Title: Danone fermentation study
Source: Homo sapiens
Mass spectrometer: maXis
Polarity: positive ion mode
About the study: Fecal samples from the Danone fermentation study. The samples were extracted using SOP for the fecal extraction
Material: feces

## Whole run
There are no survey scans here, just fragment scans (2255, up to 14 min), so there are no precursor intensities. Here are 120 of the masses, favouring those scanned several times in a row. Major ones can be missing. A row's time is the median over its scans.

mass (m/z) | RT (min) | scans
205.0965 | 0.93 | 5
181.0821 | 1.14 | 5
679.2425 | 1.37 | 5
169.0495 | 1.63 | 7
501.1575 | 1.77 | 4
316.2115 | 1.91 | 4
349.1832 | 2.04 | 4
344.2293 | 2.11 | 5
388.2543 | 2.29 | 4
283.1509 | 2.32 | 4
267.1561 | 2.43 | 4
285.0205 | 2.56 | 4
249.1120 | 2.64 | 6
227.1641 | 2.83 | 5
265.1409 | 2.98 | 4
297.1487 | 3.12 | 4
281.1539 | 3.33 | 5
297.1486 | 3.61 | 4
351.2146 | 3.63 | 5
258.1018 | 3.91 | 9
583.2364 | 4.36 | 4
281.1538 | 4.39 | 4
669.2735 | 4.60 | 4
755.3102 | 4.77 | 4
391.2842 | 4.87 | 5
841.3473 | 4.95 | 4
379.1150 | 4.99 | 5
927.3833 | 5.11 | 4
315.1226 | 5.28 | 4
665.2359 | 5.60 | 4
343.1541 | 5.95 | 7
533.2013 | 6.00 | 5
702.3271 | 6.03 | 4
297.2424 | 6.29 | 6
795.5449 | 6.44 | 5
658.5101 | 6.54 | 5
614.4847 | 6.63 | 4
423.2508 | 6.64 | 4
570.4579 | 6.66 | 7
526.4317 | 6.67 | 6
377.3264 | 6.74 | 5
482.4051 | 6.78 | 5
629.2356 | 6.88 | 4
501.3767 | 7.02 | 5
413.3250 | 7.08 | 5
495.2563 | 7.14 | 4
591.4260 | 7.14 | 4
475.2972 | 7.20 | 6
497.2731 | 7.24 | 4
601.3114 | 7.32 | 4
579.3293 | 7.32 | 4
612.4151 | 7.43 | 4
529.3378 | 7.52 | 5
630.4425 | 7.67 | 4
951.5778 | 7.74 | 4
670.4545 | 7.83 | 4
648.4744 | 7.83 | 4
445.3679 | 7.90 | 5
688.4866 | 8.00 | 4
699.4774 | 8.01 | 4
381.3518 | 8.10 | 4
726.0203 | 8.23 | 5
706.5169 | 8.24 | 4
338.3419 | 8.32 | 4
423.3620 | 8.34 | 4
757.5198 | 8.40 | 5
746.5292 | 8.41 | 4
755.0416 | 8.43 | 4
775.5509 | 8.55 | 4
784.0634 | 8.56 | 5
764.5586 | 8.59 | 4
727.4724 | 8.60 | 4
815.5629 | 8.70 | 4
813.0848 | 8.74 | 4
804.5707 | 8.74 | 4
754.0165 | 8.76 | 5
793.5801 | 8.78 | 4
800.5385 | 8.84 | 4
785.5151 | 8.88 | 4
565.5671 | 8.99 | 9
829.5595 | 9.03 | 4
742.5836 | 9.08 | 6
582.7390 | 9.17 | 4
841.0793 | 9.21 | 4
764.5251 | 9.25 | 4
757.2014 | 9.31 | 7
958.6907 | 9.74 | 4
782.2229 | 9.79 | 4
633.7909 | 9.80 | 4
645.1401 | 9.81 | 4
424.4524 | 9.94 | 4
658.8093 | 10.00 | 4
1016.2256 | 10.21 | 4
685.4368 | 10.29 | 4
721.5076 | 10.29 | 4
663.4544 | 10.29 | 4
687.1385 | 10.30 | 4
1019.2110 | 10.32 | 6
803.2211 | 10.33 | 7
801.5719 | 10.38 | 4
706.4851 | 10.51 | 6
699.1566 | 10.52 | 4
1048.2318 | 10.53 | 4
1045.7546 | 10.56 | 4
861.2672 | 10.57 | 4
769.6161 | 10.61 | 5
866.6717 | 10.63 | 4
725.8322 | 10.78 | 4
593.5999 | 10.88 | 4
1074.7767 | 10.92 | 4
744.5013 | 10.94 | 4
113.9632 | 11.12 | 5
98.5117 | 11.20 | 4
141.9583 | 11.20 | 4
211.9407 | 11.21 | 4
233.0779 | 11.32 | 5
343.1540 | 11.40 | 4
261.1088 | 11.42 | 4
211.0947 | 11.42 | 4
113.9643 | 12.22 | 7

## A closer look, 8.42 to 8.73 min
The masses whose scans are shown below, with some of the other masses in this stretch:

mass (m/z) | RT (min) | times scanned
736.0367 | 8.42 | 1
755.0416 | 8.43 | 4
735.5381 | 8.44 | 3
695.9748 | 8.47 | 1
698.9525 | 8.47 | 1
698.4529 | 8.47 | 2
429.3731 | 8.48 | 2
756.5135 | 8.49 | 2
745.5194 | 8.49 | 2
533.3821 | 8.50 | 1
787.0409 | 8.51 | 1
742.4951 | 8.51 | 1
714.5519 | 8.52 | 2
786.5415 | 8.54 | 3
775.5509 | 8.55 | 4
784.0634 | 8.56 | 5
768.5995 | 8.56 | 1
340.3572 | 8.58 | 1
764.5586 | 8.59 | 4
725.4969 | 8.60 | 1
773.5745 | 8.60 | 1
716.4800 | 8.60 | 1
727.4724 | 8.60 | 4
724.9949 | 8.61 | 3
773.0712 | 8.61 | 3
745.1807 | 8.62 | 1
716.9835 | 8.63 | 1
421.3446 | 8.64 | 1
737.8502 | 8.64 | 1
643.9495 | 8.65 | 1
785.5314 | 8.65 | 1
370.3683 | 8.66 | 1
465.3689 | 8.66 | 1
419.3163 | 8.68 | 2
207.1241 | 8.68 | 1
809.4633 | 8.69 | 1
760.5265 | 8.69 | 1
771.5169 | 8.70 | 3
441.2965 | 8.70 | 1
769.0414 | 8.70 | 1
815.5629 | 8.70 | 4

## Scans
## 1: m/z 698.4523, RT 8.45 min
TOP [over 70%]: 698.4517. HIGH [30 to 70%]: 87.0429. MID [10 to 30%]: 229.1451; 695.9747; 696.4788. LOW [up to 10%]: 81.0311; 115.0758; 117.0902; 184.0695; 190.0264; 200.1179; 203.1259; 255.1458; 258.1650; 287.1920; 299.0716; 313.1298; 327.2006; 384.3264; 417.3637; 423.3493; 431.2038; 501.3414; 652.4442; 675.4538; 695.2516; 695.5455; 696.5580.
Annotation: Neutral losses: CH2O2 to 652.4442. By mass alone: 115.0758 C6H11O2+.

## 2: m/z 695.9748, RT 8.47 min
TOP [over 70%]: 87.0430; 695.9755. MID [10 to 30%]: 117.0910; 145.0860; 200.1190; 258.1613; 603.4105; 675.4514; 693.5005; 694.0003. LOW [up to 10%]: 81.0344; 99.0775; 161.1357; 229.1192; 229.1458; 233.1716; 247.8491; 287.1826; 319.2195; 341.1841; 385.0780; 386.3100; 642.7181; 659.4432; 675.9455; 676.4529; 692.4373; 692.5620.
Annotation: By mass alone: 145.0860 C7H13O3+, 117.0910 C6H13O2+.

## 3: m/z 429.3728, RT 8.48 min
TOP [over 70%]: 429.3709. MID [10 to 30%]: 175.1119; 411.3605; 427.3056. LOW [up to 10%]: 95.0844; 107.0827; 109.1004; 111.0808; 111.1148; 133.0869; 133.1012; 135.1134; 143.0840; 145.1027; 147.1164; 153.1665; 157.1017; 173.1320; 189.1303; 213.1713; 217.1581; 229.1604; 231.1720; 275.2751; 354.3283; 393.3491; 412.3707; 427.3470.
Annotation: The ion is C29H49O2+.

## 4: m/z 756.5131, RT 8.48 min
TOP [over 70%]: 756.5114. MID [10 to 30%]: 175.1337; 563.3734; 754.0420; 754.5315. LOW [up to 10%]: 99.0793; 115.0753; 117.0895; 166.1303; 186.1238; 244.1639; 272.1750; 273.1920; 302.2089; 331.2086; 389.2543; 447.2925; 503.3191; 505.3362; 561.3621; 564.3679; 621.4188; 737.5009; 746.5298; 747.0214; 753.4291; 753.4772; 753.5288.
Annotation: Tentative composition C41H75NO9P+. This scan alone may not settle the call.

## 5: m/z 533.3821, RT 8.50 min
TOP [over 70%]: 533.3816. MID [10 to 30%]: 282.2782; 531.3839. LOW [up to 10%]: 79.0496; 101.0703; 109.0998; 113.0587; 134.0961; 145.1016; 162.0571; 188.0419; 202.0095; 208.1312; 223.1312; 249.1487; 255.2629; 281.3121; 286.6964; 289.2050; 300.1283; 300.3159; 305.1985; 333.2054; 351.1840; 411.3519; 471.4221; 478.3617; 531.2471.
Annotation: By mass alone: 145.1016 C11H13+, 134.0961 C9H12N+, 101.0703 C4H9N2O+.

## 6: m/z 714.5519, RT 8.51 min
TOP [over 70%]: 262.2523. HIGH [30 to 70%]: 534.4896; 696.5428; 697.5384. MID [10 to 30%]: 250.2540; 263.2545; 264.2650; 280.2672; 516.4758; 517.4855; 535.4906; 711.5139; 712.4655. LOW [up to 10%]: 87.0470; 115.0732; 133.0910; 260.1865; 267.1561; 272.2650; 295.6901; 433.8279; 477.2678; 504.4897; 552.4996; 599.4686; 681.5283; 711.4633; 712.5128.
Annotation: Tentatively the lipid HexCer 34:2;O3 (C40H75NO9, [M+H]+). This scan alone may not settle the call.
Fragment ions: 250.2540 C17H32N+; 260.1865 C13H26NO4+; 262.2523 C18H32N+; 516.4758 C34H62NO2+; 517.4855 C34H63NO2+•; 534.4896 C34H64NO3+; 552.4996 C34H66NO4+; 599.4686 C38H63O5+; 696.5428 C40H74NO8+

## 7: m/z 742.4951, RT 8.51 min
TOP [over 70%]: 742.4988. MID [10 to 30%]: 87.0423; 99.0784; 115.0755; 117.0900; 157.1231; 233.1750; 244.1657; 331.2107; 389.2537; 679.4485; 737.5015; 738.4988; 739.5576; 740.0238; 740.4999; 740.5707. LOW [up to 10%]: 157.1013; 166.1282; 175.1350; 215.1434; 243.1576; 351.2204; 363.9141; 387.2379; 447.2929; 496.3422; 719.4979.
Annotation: By mass alone: 157.1013 C12H13+, 115.0755 C6H11O2+.

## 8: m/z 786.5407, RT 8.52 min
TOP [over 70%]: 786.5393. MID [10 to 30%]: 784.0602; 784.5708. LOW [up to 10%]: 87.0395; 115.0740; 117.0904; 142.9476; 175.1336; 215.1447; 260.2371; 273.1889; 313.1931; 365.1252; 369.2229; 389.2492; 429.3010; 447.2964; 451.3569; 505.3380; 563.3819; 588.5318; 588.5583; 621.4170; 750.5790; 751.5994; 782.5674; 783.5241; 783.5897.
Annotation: Tentative composition C46H77NO7P+. This scan alone may not settle the call.

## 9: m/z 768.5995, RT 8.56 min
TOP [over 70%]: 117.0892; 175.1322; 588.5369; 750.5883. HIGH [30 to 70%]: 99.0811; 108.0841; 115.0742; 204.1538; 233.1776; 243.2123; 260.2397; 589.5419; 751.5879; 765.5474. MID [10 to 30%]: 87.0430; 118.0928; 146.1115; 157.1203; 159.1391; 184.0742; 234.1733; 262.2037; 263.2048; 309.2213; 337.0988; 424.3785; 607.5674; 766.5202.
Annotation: Tentative composition C44H82NO9+. This scan alone may not settle the call.

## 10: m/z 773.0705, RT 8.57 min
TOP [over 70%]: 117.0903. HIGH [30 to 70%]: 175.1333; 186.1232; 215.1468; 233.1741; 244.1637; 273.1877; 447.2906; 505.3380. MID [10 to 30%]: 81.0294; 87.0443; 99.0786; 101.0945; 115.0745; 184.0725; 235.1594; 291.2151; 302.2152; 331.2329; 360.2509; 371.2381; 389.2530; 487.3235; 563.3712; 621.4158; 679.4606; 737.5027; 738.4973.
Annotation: By mass alone: 87.0443 C4H7O2+.

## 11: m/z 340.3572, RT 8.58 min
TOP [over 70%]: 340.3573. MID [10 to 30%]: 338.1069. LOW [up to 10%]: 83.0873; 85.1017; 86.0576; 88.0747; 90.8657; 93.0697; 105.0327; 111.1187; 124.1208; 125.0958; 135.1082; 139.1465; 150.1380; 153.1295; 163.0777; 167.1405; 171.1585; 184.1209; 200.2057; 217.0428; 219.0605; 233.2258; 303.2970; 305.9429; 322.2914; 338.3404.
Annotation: Tentative composition C22H46NO+. This scan alone may not settle the call.

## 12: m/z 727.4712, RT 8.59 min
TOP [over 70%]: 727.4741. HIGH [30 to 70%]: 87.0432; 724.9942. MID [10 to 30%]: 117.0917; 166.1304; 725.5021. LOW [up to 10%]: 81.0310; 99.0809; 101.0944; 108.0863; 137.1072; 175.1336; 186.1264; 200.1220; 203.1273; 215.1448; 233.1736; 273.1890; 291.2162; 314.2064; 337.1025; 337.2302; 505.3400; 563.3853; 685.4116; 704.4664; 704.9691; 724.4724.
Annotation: By mass alone: 137.1072 C8H13N2+, 117.0917 C6H13O2+, 99.0809 C6H11O+, 87.0432 C4H7O2+.

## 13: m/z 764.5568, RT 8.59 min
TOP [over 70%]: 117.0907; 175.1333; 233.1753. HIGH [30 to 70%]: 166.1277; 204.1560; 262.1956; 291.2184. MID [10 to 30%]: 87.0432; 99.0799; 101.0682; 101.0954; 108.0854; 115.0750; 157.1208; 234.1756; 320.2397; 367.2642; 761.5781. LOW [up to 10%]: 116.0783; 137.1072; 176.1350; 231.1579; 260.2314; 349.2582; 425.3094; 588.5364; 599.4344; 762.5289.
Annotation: Tentatively the lipid PC 36:4 (C44H80NO8P, [M+H-H2O]+). This scan alone may not settle the call.
Fragment ions: 87.0432 C4H7O2+; 99.0799 C6H11O+; 101.0954 C6H13O+; 115.0750 C6H11O2+; 117.0907 C6H13O2+; 175.1333 C9H19O3+; 231.1579 C12H23O4+; 233.1753 C12H25O4+; 291.2184 C18H29NO2+•; 367.2642 C25H35O2+; 588.5364 C38H70NO3+

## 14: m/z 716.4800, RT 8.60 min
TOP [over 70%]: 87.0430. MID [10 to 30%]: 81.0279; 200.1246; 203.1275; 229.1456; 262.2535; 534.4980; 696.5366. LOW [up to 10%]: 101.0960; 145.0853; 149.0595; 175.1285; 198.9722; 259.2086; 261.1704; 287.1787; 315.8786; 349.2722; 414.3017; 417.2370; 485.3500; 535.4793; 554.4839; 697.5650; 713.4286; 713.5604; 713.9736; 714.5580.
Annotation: By mass alone: 101.0960 C6H13O+, 87.0430 C4H7O2+.

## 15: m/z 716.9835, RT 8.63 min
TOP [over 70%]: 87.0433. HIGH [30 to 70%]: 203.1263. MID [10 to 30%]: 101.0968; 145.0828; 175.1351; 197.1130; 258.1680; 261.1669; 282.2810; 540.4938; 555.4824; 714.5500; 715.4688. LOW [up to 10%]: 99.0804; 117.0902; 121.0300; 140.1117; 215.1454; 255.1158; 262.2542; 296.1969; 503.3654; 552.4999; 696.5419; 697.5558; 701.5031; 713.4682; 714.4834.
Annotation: By mass alone: 101.0968 C6H13O+, 99.0804 C6H11O+, 87.0433 C4H7O2+.

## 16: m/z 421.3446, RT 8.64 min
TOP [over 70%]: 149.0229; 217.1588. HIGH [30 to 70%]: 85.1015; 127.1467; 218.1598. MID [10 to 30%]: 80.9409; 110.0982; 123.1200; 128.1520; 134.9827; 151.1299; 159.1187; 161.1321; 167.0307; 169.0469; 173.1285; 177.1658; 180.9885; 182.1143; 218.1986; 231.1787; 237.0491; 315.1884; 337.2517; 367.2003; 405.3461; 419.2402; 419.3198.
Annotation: By mass alone: 161.1321 C12H17+, 85.1015 C6H13+.

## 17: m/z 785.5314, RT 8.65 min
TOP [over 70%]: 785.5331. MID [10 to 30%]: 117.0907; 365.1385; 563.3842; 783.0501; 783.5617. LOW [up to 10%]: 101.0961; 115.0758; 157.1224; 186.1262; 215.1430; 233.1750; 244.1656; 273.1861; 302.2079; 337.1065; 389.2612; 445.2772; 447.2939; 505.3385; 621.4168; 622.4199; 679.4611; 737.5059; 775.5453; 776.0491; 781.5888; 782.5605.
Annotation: By mass alone: 157.1224 C9H17O2+, 115.0758 C6H11O2+, 101.0961 C6H13O+.

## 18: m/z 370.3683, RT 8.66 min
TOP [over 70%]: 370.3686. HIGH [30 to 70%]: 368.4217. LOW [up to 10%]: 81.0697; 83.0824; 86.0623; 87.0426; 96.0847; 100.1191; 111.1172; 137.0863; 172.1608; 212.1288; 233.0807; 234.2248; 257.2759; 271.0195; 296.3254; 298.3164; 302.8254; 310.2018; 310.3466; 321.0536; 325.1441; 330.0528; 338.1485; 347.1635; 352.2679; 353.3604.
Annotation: Tentative composition C23H48NO2+.

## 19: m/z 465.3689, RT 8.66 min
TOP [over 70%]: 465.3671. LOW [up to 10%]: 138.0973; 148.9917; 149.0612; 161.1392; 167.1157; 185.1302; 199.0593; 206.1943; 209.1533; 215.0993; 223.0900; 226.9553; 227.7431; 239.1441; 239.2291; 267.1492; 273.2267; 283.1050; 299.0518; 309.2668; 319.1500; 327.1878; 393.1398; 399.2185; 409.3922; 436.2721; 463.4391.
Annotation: Tentative composition C30H50NaO2+. This scan alone may not settle the call.

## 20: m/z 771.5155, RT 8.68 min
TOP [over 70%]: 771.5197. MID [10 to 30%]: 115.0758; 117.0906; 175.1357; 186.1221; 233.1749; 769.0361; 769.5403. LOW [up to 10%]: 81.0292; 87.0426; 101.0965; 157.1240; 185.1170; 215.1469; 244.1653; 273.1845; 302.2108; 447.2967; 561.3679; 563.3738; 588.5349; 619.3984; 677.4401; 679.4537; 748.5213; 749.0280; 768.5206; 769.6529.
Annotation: By mass alone: 115.0758 C6H11O2+, 101.0965 C6H13O+.

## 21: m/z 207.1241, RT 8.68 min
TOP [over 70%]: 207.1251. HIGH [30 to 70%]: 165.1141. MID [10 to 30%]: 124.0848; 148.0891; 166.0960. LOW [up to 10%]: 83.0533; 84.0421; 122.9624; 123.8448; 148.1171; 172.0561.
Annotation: The ion is C10H15N4O+. This scan alone may not settle the call.

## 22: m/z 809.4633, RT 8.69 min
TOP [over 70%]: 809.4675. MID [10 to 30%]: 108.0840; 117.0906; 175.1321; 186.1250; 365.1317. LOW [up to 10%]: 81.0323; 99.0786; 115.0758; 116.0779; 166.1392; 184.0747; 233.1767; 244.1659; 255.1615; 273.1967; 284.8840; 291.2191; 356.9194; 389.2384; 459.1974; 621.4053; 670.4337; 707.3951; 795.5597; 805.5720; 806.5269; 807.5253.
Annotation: Tentative composition C43H69O14+. This scan alone may not settle the call.

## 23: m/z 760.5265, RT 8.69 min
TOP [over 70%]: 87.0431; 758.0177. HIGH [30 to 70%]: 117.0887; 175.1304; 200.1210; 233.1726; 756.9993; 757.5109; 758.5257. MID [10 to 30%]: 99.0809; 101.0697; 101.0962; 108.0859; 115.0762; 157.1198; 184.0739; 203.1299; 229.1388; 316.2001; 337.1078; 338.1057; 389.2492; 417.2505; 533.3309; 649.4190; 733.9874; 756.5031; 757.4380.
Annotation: By mass alone: 101.0962 C6H13O+, 99.0809 C6H11O+, 87.0431 C4H7O2+.

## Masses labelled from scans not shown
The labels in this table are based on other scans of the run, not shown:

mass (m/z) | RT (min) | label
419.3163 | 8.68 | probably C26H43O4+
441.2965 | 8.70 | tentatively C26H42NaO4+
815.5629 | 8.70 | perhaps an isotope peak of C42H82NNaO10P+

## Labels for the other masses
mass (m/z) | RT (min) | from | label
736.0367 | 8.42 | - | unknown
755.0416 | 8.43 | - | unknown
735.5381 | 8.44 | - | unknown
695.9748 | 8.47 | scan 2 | unknown
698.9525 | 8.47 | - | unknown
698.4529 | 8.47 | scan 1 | unknown
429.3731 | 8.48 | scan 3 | probably C29H49O2+
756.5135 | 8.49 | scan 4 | tentatively C41H75NO9P+
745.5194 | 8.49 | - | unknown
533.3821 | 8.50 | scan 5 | unknown
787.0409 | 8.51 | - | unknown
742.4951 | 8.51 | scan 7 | unknown
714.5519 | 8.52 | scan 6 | tentatively HexCer 34:2;O3, C40H75NO9 [M+H]+
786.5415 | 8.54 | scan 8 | tentatively C46H77NO7P+
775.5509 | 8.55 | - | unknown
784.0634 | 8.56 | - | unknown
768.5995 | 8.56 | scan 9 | tentatively C44H82NO9+
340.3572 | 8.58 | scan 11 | tentatively C22H46NO+
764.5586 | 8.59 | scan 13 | tentatively PC 36:4, C44H80NO8P [M+H-H2O]+
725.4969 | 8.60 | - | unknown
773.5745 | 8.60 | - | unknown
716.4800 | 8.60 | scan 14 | unknown
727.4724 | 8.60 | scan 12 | unknown
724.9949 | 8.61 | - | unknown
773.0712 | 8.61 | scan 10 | unknown
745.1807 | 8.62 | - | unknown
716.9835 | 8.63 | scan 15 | unknown
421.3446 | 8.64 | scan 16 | unknown
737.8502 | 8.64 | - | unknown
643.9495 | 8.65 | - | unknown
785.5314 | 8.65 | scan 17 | unknown
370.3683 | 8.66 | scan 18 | tentatively C23H48NO2+
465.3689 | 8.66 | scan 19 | tentatively C30H50NaO2+
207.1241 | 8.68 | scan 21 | probably C10H15N4O+
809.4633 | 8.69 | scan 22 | tentatively C43H69O14+
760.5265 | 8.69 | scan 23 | unknown
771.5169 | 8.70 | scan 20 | unknown
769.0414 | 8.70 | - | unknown